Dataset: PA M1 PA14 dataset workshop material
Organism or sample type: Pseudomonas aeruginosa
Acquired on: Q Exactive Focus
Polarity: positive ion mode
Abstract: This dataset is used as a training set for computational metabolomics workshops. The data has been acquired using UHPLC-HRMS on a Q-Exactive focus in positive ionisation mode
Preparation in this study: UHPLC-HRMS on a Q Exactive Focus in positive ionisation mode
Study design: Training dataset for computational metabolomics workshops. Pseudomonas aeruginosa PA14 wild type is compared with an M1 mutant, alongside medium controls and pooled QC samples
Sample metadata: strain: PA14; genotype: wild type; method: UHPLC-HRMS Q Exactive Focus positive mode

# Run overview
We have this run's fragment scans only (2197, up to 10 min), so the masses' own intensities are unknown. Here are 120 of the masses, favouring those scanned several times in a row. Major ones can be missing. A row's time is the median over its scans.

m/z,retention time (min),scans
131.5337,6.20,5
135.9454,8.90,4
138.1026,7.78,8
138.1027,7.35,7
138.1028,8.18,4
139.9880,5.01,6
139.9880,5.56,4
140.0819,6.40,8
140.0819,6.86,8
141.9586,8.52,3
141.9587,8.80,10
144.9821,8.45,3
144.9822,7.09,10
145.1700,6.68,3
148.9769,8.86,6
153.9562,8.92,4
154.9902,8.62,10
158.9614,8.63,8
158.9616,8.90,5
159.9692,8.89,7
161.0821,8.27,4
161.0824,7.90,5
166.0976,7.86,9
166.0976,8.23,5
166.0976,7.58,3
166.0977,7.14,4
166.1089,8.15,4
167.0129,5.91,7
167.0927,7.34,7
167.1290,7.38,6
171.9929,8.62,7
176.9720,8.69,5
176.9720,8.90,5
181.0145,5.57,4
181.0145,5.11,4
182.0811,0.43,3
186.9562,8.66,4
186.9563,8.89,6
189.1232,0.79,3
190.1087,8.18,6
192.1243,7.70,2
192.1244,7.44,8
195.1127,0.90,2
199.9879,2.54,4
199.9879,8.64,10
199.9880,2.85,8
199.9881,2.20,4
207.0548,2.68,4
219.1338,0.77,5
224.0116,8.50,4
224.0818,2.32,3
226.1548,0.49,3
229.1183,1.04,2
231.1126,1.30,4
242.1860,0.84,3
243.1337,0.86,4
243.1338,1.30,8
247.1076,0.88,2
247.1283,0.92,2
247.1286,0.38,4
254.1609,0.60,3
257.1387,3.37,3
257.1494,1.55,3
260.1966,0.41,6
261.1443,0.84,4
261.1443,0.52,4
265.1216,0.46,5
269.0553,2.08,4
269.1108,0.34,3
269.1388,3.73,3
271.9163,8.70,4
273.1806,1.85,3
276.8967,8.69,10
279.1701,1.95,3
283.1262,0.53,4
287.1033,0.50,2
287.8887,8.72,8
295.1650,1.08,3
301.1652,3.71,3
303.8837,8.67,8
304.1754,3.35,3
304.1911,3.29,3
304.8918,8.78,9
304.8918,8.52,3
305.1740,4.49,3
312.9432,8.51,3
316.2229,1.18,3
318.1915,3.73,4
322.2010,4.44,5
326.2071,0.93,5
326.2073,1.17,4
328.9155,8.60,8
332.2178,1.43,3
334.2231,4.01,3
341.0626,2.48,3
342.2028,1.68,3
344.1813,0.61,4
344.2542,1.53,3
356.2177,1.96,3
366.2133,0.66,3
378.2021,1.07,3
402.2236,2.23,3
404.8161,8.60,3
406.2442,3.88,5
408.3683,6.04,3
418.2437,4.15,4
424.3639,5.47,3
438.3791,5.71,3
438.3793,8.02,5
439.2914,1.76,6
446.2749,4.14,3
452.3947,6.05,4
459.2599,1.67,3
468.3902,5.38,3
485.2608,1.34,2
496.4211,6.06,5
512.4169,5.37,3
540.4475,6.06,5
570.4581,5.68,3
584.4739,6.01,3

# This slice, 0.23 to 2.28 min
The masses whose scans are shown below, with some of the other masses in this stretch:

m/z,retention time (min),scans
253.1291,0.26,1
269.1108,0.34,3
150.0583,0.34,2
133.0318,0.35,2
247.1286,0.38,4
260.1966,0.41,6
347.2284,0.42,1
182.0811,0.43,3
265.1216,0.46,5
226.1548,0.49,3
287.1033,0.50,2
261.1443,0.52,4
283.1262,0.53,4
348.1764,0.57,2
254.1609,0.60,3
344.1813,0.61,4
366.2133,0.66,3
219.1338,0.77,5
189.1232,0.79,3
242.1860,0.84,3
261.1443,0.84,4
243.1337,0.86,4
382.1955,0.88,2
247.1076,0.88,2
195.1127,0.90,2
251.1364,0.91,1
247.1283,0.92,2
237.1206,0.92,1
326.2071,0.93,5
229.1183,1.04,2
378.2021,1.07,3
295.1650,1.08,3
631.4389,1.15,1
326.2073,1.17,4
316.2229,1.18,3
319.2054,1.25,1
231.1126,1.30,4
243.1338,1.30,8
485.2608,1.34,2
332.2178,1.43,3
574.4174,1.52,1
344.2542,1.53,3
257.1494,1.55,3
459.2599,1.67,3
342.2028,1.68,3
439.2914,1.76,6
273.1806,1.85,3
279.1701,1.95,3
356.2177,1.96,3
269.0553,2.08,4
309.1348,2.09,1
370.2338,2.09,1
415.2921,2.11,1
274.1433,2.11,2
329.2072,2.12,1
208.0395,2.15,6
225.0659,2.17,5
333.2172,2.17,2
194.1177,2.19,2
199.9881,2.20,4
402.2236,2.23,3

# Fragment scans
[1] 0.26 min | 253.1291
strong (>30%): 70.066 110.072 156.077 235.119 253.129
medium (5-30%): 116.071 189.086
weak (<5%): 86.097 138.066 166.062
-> [M+H]+ of C11H16N4O3; probably Pro-His, O=C(O)C(Cc1cnc[nH]1)NC(=O)C1CCCN1 or a near isomer.
Fragment ions:
70.066 C4H8N+
110.072 C5H8N3+
116.071 C5H10NO2+
138.066 C6H8N3O+
156.077 C6H10N3O2+ (C5H7NO lost)
235.119 C11H15N4O2+ (H2O lost)
253.129 C11H17N4O3+ precursor

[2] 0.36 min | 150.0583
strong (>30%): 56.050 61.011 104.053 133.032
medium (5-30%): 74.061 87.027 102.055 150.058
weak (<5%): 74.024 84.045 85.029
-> Level 2: Methionine | C5H11NO2S | [M+H]+ | CSCCC(N)C(=O)O Regioisomers cannot be ruled out by MS2.
Fragment ions:
56.050 C3H6N+ (C2H6O2S lost)
61.011 C2H5S+ (C3H7NO2 lost)
74.024 C2H4NO2+ (C3H8S lost)
74.061 C3H8NO+ (C2H4OS lost)
84.045 C4H6NO+
85.029 C4H5O2+
87.027 C4H7S+ (CH5NO2 lost)
102.055 C4H8NO2+ (CH4S lost)
104.053 C4H10NS+ (CH2O2 lost)
133.032 C5H9O2S+ (NH3 lost)
150.058 C5H12NO2S+ precursor

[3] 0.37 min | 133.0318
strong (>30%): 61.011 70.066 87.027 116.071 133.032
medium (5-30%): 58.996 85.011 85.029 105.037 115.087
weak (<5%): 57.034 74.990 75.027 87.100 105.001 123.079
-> Appears at about the same time as scan 2, and together they fit one molecule, C5H11NO2S, as [M+H]+ there and [M+H-NH3]+ here. Going by this scan only: Precursor loses CH2O2 to 87.027, CH4S to 85.029. Low-mass fragments fit 85.029 C4H5O2+. Formula: undetermined. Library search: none.

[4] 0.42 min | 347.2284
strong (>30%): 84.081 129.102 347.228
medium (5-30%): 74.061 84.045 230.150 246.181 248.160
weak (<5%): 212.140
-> Tentatively Thr-Lys-Val, CC(C)C(NC(=O)C(CCCCN)NC(=O)C(N)C(C)O)C(=O)O or a related isomer (C15H30N4O5, [M+H]+).
Candidates for C15H30N4O5 [M+H]+, with the chance of each:
Thr-Lys-Val, CC(C)C(NC(=O)C(CCCCN)NC(=O)C(N)C(C)O)C(=O)O, p=42%
none of these, p=58%
Fragment ions:
74.061 C3H8NO+
84.045 C4H6NO+
84.081 C5H10N+
129.102 C6H13N2O+
212.140 C10H18N3O2+
230.150 C10H20N3O3+
246.181 C11H24N3O3+
248.160 C10H22N3O4+ (C5H9NO lost)
347.228 C15H31N4O5+ precursor

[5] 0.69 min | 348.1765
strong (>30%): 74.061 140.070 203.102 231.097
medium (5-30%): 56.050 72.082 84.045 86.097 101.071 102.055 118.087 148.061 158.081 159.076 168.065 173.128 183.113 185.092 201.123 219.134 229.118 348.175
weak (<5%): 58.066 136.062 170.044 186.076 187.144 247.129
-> Ion C14H26N3O7+, likely [M+H]+ of C14H25N3O7; structure open.
Candidates for C14H25N3O7 [M+H]+, with the chance of each:
Thr-Glu-Val, CC(C)C(NC(=O)C(CCC(=O)O)NC(=O)C(N)C(C)O)C(=O)O, p=16%
Ile-Asp-Thr, CCC(C)C(N)C(=O)NC(CC(=O)O)C(=O)NC(C(=O)O)C(C)O, p=3%
none of these, p=81%
Fragment ions:
56.050 C3H6N+
58.066 C3H8N+
72.082 C4H10N+
74.061 C3H8NO+
84.045 C4H6NO+
86.097 C5H12N+
101.071 C4H9N2O+
102.055 C4H8NO2+
118.087 C5H12NO2+
136.062 C4H10NO4+
140.070 C7H10NO2+
148.061 C5H10NO4+
158.081 C7H12NO3+
159.076 C6H11N2O3+
168.065 C8H10NO3+
170.044 C7H8NO4+
173.128 C8H17N2O2+
183.113 C9H15N2O2+
185.092 C8H13N2O3+
187.144 C9H19N2O2+
201.123 C9H17N2O3+
203.102 C8H15N2O4+
219.134 C9H19N2O4+
229.118 C10H17N2O4+
231.097 C9H15N2O5+
247.129 C10H19N2O5+
348.175 C14H26N3O7+ precursor

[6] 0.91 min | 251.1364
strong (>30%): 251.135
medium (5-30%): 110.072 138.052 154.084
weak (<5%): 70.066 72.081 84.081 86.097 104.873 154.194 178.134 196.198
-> Low-mass fragments fit 86.097 C5H12N+, 84.081 C5H10N+, 72.081 C4H10N+, 70.066 C4H8N+. Formula: undetermined. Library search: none.

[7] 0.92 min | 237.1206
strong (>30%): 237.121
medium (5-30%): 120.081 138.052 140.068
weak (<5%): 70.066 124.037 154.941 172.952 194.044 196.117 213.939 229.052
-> Tentatively Valylproline, CC(C)C(N)C(=O)N1CCCC1C(=O)O or a related isomer (C10H18N2O3, [M+Na]+). Another ion of the same compound would help confirm this.
Fragment ions:
70.066 C4H8N+
120.081 C8H10N+
124.037 C4H7NNaO2+
138.052 C5H9NNaO2+ (C5H9NO lost)
140.068 C5H11NNaO2+ (C5H7NO lost)
237.121 C10H18N2NaO3+ precursor

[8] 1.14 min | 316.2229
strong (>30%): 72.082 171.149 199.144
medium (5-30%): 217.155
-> [M+H]+ of C15H29N3O4; probably CC(C)C(N)C(=O)NC(C(=O)NC(C(=O)O)C(C)C)C(C)C or a near isomer.
Fragment ions:
72.082 C4H10N+
171.149 C9H19N2O+
199.144 C10H19N2O2+
217.155 C10H21N2O3+ (C5H9NO lost)

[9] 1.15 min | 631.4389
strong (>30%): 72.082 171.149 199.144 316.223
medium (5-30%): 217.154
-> Elutes with scan 8, and together they fit one molecule, C15H29N3O4, as [M+H]+ there and [2M+H]+ here. So this ion is probably C30H59N6O8+.
Fragment ions:
72.082 C4H10N+
171.149 C9H19N2O+
199.144 C10H19N2O2+
217.154 C10H21N2O3+
316.223 C15H30N3O4+

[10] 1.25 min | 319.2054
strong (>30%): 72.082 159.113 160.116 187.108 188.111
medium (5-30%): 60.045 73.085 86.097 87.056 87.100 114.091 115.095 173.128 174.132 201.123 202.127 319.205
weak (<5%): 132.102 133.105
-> Tentatively Ser-Val-Leu, CC(C)CC(NC(=O)C(NC(=O)C(N)CO)C(C)C)C(=O)O or a related isomer (C14H27N3O5, [M+H]+). The selected precursor is its M+1 isotope peak.

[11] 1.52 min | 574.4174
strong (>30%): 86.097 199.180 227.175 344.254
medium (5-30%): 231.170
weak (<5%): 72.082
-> Low-mass fragments fit 86.097 C5H12N+. Often a marker: 86.097 (leucine or isoleucine immonium); isomers are possible. Formula: undetermined. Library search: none.

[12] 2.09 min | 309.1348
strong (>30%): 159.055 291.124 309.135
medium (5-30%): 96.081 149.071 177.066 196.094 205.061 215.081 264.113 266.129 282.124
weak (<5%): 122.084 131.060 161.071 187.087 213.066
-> Ion C17H17N4O2+, likely [M+H]+ of C17H16N4O2; structure open.
Fragment ions:
96.081 C6H10N+
131.060 C8H7N2+
149.071 C8H9N2O+
159.055 C9H7N2O+
161.071 C9H9N2O+
177.066 C9H9N2O2+
187.087 C11H11N2O+
213.066 C12H9N2O2+ (C5H8N2 lost)
215.081 C12H11N2O2+ (C5H6N2 lost)
264.113 C16H14N3O+ (CH3NO lost)
266.129 C16H16N3O+ (HNCO lost)
282.124 C16H16N3O2+ (HCN lost)
291.124 C17H15N4O+ (H2O lost)
309.135 C17H17N4O2+ precursor

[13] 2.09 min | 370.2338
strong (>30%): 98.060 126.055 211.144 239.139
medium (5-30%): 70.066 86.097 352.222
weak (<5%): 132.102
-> Ion formula probably C18H32N3O5+.
Fragment ions:
70.066 C4H8N+
86.097 C5H12N+
98.060 C5H8NO+
126.055 C6H8NO2+
132.102 C6H14NO2+
211.144 C11H19N2O2+
239.139 C12H19N2O3+

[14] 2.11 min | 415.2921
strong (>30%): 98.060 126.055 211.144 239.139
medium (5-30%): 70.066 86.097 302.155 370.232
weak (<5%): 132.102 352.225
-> Low-mass fragments fit 126.055 C6H8NO2+, 98.060 C5H8NO+, 86.097 C5H12N+. Formula: undetermined. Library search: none.

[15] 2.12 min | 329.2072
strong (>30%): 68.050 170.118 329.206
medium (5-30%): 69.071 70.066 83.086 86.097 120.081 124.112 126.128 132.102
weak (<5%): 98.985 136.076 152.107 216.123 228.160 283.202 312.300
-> Ion C16H29N2O5+, likely [M+H]+ of C16H28N2O5; structure open.
Fragment ions:
68.050 C4H6N+
69.071 C5H9+
70.066 C4H8N+
83.086 C6H11+
86.097 C5H12N+
120.081 C8H10N+
124.112 C8H14N+
126.128 C8H16N+
132.102 C6H14NO2+
152.107 C9H14NO+
170.118 C9H16NO2+
329.206 C16H29N2O5+ precursor

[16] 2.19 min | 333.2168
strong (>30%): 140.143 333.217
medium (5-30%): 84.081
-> Tentatively CCCCCN1CCCC1C(=O)NC(Cc1ccccc1)C(=O)O or a related isomer (C19H28N2O3, [M+H]+). Likely class: Carboxylic acids and derivatives.
Fragment ions:
84.081 C5H10N+
140.143 C9H18N+
333.217 C19H29N2O3+ precursor

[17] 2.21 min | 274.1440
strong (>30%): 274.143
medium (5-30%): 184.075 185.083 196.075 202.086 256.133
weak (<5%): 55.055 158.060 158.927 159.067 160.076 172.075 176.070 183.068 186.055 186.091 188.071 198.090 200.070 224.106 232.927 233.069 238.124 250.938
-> Best formula C16H19NO3 as [M+H]+; not identified further.
Fragment ions:
158.060 C10H8NO+
159.067 C10H9NO+•
160.076 C10H10NO+
172.075 C11H10NO+
184.075 C12H10NO+ (C4H10O2 lost)
185.083 C12H11NO+•
186.055 C11H8NO2+ (C5H12O lost)
188.071 C11H10NO2+ (C5H10O lost)
196.075 C13H10NO+
200.070 C12H10NO2+ (C4H10O lost)
202.086 C12H12NO2+ (C4H8O lost)
224.106 C15H14NO+
256.133 C16H18NO2+ (H2O lost)
274.143 C16H20NO3+ precursor

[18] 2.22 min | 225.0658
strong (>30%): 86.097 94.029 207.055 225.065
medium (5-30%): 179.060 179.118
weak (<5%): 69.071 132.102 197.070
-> Likely phenazine-1-carboxylic acid, O=C(O)c1cccc2nc3ccccc3nc12 (C13H8N2O2, [M+H]+).
Candidates for C13H8N2O2 [M+H]+, with the chance of each:
phenazine-1-carboxylic acid, O=C(O)c1cccc2nc3ccccc3nc12, p=84%
none of these, p=16%
Fragment ions:
94.029 C5H4NO+
179.060 C12H7N2+ (CH2O2 lost)
197.070 C12H9N2O+ (CO lost)
207.055 C13H7N2O+ (H2O lost)
225.065 C13H9N2O2+ precursor

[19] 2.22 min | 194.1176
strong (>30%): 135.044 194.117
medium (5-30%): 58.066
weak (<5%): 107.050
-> Tentatively (4-carboxyphenyl)methyl-trimethylazanium, C[N+](C)(C)Cc1ccc(C(=O)O)cc1 (C11H16NO2, [M]+).
Candidates for C11H16NO2 [M]+, with the chance of each:
(4-carboxyphenyl)methyl-trimethylazanium, C[N+](C)(C)Cc1ccc(C(=O)O)cc1, p=58%
(3-carboxyphenyl)methyl-trimethylazanium, C[N+](C)(C)Cc1cccc(C(=O)O)c1, p=6%
none of these, p=36%
Fragment ions:
58.066 C3H8N+
107.050 C7H7O+ (C4H9NO lost)
135.044 C8H7O2+ (C3H9N lost)
194.117 C11H16NO2+ precursor

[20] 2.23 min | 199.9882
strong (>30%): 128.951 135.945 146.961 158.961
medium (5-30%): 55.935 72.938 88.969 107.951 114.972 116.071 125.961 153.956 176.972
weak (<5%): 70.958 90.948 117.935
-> Reads as inorganic or metal-containing ion.

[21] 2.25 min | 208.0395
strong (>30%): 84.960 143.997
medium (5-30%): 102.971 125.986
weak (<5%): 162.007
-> Likely calcium adduct ion: CaC7H10N3O2+.

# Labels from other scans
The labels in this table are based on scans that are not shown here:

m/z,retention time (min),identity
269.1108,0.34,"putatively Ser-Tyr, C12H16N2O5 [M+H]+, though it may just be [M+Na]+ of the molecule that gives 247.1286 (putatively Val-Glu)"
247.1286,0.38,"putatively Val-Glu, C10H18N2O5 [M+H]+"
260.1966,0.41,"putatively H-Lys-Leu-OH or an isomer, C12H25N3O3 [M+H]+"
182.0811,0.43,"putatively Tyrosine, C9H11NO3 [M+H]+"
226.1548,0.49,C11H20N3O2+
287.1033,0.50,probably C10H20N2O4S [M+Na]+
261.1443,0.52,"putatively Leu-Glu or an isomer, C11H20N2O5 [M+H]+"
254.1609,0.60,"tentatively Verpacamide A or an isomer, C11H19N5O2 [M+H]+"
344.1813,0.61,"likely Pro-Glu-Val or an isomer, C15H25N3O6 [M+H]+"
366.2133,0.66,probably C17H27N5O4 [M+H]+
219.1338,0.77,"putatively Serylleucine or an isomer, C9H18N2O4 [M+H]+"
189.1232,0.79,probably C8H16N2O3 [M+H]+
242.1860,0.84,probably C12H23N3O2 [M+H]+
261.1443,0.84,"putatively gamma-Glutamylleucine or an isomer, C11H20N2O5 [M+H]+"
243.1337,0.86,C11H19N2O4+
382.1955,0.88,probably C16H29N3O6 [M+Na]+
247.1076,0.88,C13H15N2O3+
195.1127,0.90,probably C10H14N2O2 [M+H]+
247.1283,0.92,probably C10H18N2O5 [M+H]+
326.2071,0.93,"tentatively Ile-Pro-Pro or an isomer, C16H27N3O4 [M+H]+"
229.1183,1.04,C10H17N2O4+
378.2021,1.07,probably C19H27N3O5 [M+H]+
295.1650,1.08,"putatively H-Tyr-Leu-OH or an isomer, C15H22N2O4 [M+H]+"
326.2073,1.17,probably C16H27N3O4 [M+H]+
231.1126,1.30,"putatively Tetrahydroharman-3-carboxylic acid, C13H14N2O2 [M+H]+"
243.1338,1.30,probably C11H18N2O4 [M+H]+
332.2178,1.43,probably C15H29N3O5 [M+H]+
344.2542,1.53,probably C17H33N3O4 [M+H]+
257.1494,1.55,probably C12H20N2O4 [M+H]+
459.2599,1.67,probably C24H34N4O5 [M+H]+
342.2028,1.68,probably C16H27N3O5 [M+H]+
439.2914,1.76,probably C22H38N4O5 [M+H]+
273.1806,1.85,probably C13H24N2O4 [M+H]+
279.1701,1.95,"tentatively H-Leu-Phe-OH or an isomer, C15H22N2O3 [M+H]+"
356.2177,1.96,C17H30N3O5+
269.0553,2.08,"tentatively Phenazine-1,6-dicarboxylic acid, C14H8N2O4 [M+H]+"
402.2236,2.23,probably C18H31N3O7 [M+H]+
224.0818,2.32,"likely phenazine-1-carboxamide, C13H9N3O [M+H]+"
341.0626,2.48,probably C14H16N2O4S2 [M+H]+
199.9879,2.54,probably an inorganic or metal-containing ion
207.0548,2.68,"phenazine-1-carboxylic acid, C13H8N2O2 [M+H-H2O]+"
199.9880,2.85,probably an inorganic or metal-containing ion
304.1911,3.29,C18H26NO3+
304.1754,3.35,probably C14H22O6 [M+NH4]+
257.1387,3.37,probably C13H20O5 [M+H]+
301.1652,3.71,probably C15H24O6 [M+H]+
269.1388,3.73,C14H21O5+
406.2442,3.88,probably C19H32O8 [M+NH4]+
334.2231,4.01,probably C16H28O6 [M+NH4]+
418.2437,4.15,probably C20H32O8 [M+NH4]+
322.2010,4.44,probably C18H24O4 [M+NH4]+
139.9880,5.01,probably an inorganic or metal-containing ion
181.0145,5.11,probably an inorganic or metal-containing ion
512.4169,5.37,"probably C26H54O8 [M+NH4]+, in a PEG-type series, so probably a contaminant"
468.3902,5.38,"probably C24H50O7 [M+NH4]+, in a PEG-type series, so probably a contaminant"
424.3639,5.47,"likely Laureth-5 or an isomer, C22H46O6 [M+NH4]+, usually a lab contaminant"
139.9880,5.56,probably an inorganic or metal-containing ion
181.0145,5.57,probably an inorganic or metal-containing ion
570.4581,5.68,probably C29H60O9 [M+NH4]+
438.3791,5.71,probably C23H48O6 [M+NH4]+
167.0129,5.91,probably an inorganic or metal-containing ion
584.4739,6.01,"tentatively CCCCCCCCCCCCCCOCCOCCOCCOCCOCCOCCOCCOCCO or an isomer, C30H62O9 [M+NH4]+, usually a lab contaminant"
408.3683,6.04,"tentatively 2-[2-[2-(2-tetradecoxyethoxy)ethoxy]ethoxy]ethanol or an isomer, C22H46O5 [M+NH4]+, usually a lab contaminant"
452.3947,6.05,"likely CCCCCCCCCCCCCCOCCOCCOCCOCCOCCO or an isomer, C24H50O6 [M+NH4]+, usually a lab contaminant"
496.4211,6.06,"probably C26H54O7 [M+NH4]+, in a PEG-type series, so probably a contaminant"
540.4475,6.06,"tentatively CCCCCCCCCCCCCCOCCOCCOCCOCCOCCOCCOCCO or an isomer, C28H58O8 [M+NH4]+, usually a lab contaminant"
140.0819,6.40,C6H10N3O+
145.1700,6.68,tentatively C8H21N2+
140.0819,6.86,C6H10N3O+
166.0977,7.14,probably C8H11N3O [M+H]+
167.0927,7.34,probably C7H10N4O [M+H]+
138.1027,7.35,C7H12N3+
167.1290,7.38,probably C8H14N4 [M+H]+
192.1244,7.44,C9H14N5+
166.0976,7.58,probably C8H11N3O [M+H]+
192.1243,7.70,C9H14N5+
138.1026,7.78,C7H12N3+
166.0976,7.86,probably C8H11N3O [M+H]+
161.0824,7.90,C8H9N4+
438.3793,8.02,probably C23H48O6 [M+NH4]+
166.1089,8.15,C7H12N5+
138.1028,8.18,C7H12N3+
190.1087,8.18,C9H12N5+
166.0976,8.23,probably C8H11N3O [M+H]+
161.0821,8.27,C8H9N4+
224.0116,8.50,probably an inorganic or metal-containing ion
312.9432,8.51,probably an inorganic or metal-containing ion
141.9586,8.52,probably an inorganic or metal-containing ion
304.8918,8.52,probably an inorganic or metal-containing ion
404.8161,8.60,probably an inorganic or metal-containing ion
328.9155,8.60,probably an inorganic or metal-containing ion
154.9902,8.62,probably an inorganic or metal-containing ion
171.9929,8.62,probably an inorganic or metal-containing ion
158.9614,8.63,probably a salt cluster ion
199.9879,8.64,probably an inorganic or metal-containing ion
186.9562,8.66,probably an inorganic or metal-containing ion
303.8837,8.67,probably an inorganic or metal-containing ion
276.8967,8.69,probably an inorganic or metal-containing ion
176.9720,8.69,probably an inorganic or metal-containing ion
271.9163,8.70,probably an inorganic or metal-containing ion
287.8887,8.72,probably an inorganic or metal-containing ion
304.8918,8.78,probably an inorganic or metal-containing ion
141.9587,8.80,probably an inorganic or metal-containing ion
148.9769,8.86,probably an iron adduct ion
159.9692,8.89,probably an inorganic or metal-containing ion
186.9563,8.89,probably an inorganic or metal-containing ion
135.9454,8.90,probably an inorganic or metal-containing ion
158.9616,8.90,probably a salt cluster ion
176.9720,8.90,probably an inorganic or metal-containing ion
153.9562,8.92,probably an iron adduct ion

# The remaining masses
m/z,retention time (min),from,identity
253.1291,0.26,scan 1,"likely Pro-His or an isomer, C11H16N4O3 [M+H]+"
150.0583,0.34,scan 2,"putatively Methionine, C5H11NO2S [M+H]+"
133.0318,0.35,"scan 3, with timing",probably [M+H-NH3]+ of the molecule that gives 150.0583 (putatively Methionine)
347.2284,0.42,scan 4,"tentatively Thr-Lys-Val or an isomer, C15H30N4O5 [M+H]+"
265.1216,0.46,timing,probably [M+H]+ of the molecule that gives 287.1033 (C10H20N2O4S)
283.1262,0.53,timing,probably [M+Na]+ of the molecule that gives 261.1443 (putatively Leu-Glu or an isomer)
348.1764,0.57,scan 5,probably C14H25N3O7 [M+H]+
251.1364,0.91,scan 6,unassigned
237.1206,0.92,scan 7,"tentatively Valylproline or an isomer, C10H18N2O3 [M+Na]+"
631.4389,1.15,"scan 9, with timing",probably [2M+H]+ of the molecule that gives 316.2229 (likely CC(C)C(N)C(=O)NC(C(=O)NC(C(=O)O)C(C)C)C(C)C or an isomer)
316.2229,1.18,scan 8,"likely CC(C)C(N)C(=O)NC(C(=O)NC(C(=O)O)C(C)C)C(C)C or an isomer, C15H29N3O4 [M+H]+"
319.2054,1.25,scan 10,perhaps an isotope peak of C14H28N3O5+
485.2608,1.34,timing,probably [2M+H]+ of the molecule that gives 243.1338 (C11H18N2O4)
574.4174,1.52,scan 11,unassigned
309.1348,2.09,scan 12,probably C17H16N4O2 [M+H]+
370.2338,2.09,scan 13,tentatively C18H32N3O5+
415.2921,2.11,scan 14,unassigned
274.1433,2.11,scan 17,probably C16H19NO3 [M+H]+
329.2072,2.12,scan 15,probably C16H28N2O5 [M+H]+
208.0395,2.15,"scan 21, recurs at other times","probably a calcium adduct ion (perhaps background, or a peak's tail)"
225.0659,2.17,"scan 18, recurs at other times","likely phenazine-1-carboxylic acid, C13H8N2O2 [M+H]+ (perhaps background, or a peak's tail)"
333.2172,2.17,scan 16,"tentatively CCCCCN1CCCC1C(=O)NC(Cc1ccccc1)C(=O)O or an isomer, C19H28N2O3 [M+H]+"
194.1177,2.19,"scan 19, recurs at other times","tentatively (4-carboxyphenyl)methyl-trimethylazanium, C11H16NO2 [M]+, usually a lab contaminant (perhaps background, or a peak's tail)"
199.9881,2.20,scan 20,probably an inorganic or metal-containing ion
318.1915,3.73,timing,probably [M+NH4]+ of the molecule that gives 301.1652 (C15H24O6)
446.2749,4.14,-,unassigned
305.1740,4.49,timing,probably [M+H]+ of the molecule that gives 322.2010 (C18H24O4)
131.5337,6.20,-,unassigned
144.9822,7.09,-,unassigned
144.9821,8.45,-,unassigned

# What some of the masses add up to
- At 0.34 min, 2 masses probably come from one molecule, putatively Methionine (C5H11NO2S): 150.0583 [M+H]+ and 133.0318 [M+H-NH3]+.
- At 0.50 min, 2 masses probably come from one molecule, C10H20N2O4S: 287.1033 [M+Na]+ and 265.1216 [M+H]+.
- At 0.52 min, 2 masses probably come from one molecule, putatively Leu-Glu or an isomer (C11H20N2O5): 261.1443 [M+H]+ and 283.1262 [M+Na]+.
- At 1.18 min, 2 masses probably come from one molecule, likely CC(C)C(N)C(=O)NC(C(=O)NC(C(=O)O)C(C)C)C(C)C or an isomer (C15H29N3O4): 316.2229 [M+H]+ and 631.4389 [2M+H]+.
- At 1.30 min, 2 masses probably come from one molecule, C11H18N2O4: 243.1338 [M+H]+ and 485.2608 [2M+H]+.
- At 3.71 min, 2 masses probably come from one molecule, C15H24O6: 301.1652 [M+H]+ and 318.1915 [M+NH4]+.
- At 4.44 min, 2 masses probably come from one molecule, C18H24O4: 322.2010 [M+NH4]+ and 305.1740 [M+H]+.